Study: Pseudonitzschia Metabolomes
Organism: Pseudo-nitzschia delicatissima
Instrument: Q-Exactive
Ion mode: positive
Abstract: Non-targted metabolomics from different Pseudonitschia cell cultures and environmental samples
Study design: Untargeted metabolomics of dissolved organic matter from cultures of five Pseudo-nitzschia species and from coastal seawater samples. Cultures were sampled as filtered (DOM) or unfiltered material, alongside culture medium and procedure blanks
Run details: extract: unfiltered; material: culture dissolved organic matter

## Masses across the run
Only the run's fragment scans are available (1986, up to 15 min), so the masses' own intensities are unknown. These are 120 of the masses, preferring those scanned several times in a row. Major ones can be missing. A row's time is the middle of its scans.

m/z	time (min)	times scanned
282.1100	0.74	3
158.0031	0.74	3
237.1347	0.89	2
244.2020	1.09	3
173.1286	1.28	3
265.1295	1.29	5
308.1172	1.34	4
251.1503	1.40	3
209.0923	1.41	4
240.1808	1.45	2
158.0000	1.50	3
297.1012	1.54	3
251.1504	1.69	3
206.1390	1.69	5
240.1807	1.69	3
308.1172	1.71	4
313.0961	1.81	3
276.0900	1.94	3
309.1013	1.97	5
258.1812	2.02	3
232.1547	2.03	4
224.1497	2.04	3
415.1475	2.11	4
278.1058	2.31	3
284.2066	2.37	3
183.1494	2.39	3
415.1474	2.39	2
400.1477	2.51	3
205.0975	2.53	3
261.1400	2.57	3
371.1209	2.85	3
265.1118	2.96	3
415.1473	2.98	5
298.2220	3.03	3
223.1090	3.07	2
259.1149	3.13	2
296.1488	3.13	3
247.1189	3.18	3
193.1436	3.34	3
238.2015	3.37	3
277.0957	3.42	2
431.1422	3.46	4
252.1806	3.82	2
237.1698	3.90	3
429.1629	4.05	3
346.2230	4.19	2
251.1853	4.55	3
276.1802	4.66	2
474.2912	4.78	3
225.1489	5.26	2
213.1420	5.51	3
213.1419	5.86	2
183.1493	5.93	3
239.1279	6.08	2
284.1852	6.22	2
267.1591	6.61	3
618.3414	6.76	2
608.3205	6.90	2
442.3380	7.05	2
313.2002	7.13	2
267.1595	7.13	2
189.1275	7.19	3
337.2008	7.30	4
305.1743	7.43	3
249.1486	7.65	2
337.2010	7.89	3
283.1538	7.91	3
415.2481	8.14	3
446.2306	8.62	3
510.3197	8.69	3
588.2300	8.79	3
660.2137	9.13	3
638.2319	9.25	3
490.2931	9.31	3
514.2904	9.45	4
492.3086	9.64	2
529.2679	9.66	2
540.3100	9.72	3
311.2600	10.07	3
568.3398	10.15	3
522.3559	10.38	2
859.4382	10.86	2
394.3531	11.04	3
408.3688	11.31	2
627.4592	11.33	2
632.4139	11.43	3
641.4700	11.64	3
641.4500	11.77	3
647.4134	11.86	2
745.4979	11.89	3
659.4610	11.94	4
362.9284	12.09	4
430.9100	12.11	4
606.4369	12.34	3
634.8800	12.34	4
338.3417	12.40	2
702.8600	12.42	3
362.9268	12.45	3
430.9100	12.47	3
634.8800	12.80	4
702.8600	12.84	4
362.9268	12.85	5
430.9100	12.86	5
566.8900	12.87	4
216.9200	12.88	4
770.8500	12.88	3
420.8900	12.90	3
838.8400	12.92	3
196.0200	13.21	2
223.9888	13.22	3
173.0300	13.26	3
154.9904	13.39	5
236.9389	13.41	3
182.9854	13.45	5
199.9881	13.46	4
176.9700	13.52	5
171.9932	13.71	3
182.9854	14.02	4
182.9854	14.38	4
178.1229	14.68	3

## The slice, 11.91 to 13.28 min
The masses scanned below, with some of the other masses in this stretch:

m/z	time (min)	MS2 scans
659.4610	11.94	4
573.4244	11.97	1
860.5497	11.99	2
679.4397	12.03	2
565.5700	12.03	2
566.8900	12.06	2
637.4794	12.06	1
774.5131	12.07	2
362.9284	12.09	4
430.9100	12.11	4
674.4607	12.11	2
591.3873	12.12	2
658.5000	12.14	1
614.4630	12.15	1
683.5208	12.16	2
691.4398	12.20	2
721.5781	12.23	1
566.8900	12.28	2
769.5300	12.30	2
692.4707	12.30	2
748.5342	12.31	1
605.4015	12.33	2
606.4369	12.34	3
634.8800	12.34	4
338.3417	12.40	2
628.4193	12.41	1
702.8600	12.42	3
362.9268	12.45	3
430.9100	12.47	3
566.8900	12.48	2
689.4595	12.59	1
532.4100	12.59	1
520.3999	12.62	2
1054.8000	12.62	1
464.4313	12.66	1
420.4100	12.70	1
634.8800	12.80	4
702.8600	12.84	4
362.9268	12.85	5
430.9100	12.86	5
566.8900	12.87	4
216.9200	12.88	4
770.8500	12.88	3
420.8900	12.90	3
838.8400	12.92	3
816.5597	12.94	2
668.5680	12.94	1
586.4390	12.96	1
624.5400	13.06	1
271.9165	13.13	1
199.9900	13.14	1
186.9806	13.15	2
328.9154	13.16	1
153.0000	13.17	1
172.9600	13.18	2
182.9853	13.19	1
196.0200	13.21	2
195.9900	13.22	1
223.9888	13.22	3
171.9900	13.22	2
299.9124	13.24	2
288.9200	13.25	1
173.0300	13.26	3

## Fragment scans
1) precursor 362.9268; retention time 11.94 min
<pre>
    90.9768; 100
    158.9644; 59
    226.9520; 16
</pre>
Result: Likely salt cluster ion.

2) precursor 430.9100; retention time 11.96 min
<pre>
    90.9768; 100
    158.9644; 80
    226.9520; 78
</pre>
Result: Likely salt cluster ion.

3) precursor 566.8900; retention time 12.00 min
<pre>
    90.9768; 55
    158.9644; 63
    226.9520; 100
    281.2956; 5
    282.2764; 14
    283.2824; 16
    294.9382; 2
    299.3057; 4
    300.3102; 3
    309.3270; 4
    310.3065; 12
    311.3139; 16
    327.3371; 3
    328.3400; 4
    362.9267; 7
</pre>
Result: Likely salt cluster ion.

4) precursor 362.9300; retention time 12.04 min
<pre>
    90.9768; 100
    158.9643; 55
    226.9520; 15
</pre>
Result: Likely salt cluster ion.

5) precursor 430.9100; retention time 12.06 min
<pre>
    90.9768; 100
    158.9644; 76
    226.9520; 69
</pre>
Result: Likely salt cluster ion.

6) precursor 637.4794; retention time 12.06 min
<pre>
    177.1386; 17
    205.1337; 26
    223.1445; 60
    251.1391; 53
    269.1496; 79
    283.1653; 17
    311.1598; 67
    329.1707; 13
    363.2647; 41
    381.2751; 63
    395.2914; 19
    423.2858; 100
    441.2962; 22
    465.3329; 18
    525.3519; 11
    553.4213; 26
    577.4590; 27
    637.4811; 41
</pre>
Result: C36H65N2O7+; most likely C36H64N2O7 as [M+H]+. No structure assigned. Another ion of the same compound would help confirm this.
Annotated peaks:
  177.1386 = C11H17N2+
  205.1337 = C12H17N2O+
  223.1445 = C12H19N2O2+
  251.1391 = C13H19N2O3+
  269.1496 = C13H21N2O4+
  283.1653 = C14H23N2O4+
  311.1598 = C15H23N2O5+
  329.1707 = C15H25N2O6+
  363.2647 = C21H35N2O3+
  381.2751 = C21H37N2O4+
  395.2914 = C22H39N2O4+
  423.2858 = C23H39N2O5+
  441.2962 = C23H41N2O6+
  465.3329 = C26H45N2O5+
  525.3519 = C28H49N2O7+
  553.4213 = C31H57N2O6+
  577.4590 = C34H61N2O5+
  637.4811 = precursor

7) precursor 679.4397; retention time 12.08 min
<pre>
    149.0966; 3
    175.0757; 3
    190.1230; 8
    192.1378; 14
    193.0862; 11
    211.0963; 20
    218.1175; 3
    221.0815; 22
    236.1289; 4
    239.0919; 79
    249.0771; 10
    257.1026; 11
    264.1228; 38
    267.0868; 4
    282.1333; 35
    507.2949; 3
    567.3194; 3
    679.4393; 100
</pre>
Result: Ion formula probably C36H64NaO10+.
Annotated peaks:
  175.0757 = C11H11O2+
  193.0862 = C11H13O3+
  211.0963 = C11H15O4+
  221.0815 = C12H13O4+
  239.0919 = C12H15O5+
  249.0771 = C13H13O5+
  257.1026 = C12H17O6+
  267.0868 = C13H15O6+
  679.4393 = precursor

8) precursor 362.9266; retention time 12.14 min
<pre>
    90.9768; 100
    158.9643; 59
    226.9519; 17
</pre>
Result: Likely salt cluster ion.

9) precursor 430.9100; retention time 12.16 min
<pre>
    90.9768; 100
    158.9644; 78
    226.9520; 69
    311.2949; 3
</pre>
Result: Likely salt cluster ion.

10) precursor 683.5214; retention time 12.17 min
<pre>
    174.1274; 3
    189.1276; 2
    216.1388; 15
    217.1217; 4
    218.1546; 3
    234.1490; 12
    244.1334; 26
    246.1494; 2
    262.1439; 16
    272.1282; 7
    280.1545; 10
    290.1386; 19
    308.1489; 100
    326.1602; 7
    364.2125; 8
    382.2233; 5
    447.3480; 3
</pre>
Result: Ion formula probably C38H71N2O8+.
Annotated peaks:
  216.1388 = C14H18NO+
  217.1217 = C14H17O2+
  234.1490 = C14H20NO2+
  244.1334 = C15H18NO2+
  262.1439 = C15H20NO3+
  272.1282 = C16H18NO3+
  280.1545 = C15H22NO4+
  290.1386 = C16H20NO4+
  308.1489 = C16H22NO5+
  326.1602 = C16H24NO6+
  364.2125 = C20H30NO5+
  382.2233 = C20H32NO6+

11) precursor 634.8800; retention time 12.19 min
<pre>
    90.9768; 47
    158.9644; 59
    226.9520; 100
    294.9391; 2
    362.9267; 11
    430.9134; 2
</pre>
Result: Likely salt cluster ion.

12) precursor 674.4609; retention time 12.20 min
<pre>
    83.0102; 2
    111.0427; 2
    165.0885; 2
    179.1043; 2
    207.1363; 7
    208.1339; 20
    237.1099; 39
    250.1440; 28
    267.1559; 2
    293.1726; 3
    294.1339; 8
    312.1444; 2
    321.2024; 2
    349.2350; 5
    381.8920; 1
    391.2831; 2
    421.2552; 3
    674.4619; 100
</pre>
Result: Candidate ion formulas, none certain: C37H65NNaO8+ 0.34. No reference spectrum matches.

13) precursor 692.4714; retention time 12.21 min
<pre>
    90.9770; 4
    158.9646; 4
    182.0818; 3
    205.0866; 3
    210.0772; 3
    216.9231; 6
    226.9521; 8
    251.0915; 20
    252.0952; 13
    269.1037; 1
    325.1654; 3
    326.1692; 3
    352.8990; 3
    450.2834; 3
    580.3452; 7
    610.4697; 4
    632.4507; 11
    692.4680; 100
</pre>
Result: Ion formula probably C37H67NNaO9+. A better scan would help confirm this.
Annotated peaks:
  182.0818 = C9H12NO3+
  205.0866 = C12H13O3+
  210.0772 = C10H12NO4+
  251.0915 = C13H15O5+
  325.1654 = C17H25O6+
  450.2834 = C23H41NNaO6+
  580.3452 = C29H51NNaO9+
  610.4697 = C35H64NO7+
  632.4507 = C35H63NNaO7+
  692.4680 = precursor

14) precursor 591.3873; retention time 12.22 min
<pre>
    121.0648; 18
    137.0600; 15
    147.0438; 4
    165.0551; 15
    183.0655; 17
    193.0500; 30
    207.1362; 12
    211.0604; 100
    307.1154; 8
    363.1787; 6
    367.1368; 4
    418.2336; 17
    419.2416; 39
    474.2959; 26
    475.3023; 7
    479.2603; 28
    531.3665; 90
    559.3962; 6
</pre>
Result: C32H56NaO8+; most likely C32H56O8 as [M+Na]+. No structure assigned.
Annotated peaks:
  121.0648 = C8H9O+
  137.0600 = C8H9O2+
  165.0551 = C9H9O3+
  183.0655 = C9H11O4+
  193.0500 = C10H9O4+
  207.1362 = C11H20NaO2+
  211.0604 = C10H11O5+
  307.1154 = C14H20NaO6+
  363.1787 = C18H28NaO6+
  418.2336 = C22H35NaO6+•
  419.2416 = C22H36NaO6+
  474.2959 = C26H43NaO6+•
  475.3023 = C26H44NaO6+
  479.2603 = C24H40NaO8+
  531.3665 = C30H52NaO6+

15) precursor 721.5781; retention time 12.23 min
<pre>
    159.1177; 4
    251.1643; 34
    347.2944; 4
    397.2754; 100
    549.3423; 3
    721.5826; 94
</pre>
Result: Candidate ion formulas, none certain: C47H77O5+ 0.64. The first would be C47H76O5 as [M+H]+. Under C47H77O5+: assigned ions: 397.2754 C26H37O3+, 347.2944 C23H39O2+, 251.1643 C15H23O3+, 159.1177 C12H15+. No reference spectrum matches.

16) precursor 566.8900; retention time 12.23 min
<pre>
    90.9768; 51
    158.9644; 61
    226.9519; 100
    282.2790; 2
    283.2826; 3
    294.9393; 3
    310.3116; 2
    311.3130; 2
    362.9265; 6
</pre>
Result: Likely salt cluster ion.

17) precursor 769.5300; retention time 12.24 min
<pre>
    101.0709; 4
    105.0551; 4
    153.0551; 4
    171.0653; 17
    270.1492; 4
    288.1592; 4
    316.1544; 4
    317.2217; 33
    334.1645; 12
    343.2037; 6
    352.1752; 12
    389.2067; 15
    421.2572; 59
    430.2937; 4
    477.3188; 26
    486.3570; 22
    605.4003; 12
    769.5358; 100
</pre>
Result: Low-mass fragments fit 153.0551 C8H9O3+, 105.0551 C4H9O3+, 101.0709 C4H9N2O+. Formula: undetermined. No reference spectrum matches.

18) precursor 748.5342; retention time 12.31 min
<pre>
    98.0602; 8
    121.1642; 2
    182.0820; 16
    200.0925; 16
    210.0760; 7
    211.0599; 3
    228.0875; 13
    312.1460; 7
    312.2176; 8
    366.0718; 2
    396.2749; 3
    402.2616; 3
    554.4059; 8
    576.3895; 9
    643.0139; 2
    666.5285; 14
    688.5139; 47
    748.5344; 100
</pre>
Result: Ion formula probably C41H75NNaO9+.
Annotated peaks:
  98.0602 = C5H8NO+
  182.0820 = C9H12NO3+
  200.0925 = C9H14NO4+
  210.0760 = C10H12NO4+
  211.0599 = C10H11O5+
  228.0875 = C10H14NO5+
  312.1460 = C15H22NO6+
  312.2176 = C17H30NO4+
  396.2749 = C22H38NO5+
  402.2616 = C22H37NNaO4+
  576.3895 = C31H55NNaO7+
  688.5139 = C39H71NNaO7+
  748.5344 = precursor

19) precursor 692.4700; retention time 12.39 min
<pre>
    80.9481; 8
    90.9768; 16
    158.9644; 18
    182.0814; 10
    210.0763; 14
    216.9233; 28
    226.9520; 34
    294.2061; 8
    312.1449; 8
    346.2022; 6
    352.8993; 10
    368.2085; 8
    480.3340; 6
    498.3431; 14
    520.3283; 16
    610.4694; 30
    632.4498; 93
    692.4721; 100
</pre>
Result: C37H67NNaO9+; most likely C37H67NO9 as [M+Na]+. No structure assigned. A better scan would help confirm this.
Annotated peaks:
  182.0814 = C9H12NO3+
  210.0763 = C10H12NO4+
  294.2061 = C17H28NO3+
  312.1449 = C15H22NO6+
  346.2022 = C20H28NO4+
  368.2085 = C19H30NO6+
  480.3340 = C27H46NO6+
  610.4694 = C35H64NO7+
  632.4498 = C35H63NNaO7+
  692.4721 = precursor

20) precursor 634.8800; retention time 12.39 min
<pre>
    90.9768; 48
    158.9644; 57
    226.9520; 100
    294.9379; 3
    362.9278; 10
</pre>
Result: Likely salt cluster ion.

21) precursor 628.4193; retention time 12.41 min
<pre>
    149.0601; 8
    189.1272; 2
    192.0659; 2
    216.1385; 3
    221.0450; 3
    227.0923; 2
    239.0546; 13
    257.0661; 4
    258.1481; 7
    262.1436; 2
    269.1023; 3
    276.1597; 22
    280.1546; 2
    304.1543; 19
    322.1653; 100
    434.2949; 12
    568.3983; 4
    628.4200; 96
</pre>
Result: Candidate ion formulas, none certain: C35H59NNaO7+ 0.12. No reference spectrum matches.

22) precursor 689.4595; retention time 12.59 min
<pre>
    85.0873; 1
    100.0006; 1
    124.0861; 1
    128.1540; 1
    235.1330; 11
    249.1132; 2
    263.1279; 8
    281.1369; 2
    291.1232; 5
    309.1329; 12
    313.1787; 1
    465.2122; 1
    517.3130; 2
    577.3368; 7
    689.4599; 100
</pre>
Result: Candidate ion formulas, none certain: C38H66NaO9+ 0.28. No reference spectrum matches.

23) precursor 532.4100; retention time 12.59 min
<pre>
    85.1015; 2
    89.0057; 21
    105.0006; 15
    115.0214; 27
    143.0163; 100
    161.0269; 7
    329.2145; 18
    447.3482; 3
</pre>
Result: Likely CCCCCCCCCCCCOC(=O)CCSCCC(=O)OCCCCCCC(O)CCCCC or a close isomer (C30H58O5S, [M+H]+). What was isolated is the M+1 isotope of that ion.

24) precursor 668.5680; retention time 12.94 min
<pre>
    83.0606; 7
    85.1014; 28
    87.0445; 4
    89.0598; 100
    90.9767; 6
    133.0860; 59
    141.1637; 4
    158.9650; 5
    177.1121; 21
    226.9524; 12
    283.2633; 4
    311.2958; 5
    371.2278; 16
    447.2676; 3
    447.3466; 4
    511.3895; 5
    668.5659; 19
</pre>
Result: C36H78NO9+; most likely C36H74O9 as [M+NH4]+. No structure assigned.
Candidates for C36H74O9 [M+NH4]+, with the chance of each:
  CCCCCCCCCCOCCOCCOCCOCCOCCOCCOCCOCCOCCCCCCCCCC 26%
  CCCCCCCCCCCCCCCCCCCCOCCOCCOCCOCCOCCOCCOCCOCCO (in silico) 7%
  none of these 67%
Annotated peaks:
  85.1014 = C6H13+
  311.2958 = C20H39O2+
  371.2278 = C16H35O9+
  668.5659 = precursor

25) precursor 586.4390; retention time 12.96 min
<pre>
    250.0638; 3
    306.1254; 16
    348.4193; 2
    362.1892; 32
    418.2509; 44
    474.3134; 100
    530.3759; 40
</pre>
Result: C36H61NO3P+; most likely C36H60NO3P as [M+H]+. No structure assigned.
Candidates for C36H60NO3P [M+H]+, with the chance of each:
  CCCCN(CCCC)P(=O)(Oc1ccc(C(C)(C)C)cc1C(C)(C)C)Oc1ccc(C(C)(C)C)cc1C(C)(C)C (in silico) 11%
  CC(C)(C)c1cc(C(C)(C)C)c(OP(N)(=O)Oc2c(C(C)(C)C)cc(C(C)(C)C)cc2C(C)(C)C)c(C(C)(C)C)c1 (in silico) 3%
  none of these 86%
Annotated peaks:
  306.1254 = C16H21NO3P+
  362.1892 = C20H29NO3P+
  418.2509 = C24H37NO3P+
  474.3134 = C28H45NO3P+
  530.3759 = C32H53NO3P+

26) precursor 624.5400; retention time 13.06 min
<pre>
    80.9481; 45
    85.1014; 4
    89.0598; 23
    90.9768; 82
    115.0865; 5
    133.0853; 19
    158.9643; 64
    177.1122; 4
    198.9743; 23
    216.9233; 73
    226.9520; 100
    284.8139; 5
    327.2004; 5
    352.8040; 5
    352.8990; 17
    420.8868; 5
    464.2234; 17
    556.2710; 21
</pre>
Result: Likely inorganic or metal-containing ion.

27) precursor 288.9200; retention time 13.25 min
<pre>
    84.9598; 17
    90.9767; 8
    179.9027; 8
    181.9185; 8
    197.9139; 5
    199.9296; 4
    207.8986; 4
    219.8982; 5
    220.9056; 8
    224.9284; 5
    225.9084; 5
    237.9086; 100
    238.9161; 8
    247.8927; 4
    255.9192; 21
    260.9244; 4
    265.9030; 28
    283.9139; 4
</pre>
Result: Likely inorganic or metal-containing ion.

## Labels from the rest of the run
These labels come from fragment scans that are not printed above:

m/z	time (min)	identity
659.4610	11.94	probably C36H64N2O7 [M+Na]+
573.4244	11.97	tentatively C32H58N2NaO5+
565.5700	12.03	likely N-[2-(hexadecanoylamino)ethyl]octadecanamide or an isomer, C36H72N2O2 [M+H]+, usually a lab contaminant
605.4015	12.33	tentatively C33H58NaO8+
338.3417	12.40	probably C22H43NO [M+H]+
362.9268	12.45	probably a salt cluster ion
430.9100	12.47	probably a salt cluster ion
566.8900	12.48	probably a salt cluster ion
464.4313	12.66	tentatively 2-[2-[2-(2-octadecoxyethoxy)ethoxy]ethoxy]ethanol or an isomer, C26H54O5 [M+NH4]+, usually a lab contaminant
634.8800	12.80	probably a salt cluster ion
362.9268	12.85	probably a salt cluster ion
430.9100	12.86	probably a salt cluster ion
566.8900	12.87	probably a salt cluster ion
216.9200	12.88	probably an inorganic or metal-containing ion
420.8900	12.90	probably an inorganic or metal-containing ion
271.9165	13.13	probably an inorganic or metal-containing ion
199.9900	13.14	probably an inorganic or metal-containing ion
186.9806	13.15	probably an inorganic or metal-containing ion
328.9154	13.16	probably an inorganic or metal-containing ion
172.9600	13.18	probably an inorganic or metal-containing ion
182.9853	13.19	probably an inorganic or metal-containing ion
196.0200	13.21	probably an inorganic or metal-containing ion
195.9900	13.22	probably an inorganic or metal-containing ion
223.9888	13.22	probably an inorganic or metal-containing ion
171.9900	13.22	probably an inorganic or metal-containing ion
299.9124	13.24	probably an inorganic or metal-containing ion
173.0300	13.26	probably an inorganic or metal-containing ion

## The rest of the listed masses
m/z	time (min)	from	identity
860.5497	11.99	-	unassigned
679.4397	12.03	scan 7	tentatively C36H64NaO10+
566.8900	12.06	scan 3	probably a salt cluster ion
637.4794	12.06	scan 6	probably C36H64N2O7 [M+H]+
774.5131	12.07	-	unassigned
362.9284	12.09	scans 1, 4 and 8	probably a salt cluster ion
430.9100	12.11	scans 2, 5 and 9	probably a salt cluster ion
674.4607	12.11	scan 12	unassigned
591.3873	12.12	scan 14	probably C32H56O8 [M+Na]+
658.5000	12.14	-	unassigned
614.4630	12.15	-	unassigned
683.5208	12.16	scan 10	tentatively C38H71N2O8+
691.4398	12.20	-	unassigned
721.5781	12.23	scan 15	unassigned
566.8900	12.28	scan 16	probably a salt cluster ion
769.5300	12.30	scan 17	unassigned
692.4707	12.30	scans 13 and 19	probably C37H67NO9 [M+Na]+
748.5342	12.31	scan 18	tentatively C41H75NNaO9+
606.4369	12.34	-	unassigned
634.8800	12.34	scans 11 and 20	probably a salt cluster ion
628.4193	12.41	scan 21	unassigned
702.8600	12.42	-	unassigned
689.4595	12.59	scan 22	unassigned
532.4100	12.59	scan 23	perhaps an isotope peak of C30H59O5S+
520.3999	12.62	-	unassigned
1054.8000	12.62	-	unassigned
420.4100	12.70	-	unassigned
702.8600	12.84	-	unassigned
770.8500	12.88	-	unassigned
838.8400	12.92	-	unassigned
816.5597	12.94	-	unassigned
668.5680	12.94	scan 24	probably C36H74O9 [M+NH4]+
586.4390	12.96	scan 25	probably C36H60NO3P [M+H]+
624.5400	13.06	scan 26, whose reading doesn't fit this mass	unassigned
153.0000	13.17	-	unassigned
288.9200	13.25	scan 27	probably an inorganic or metal-containing ion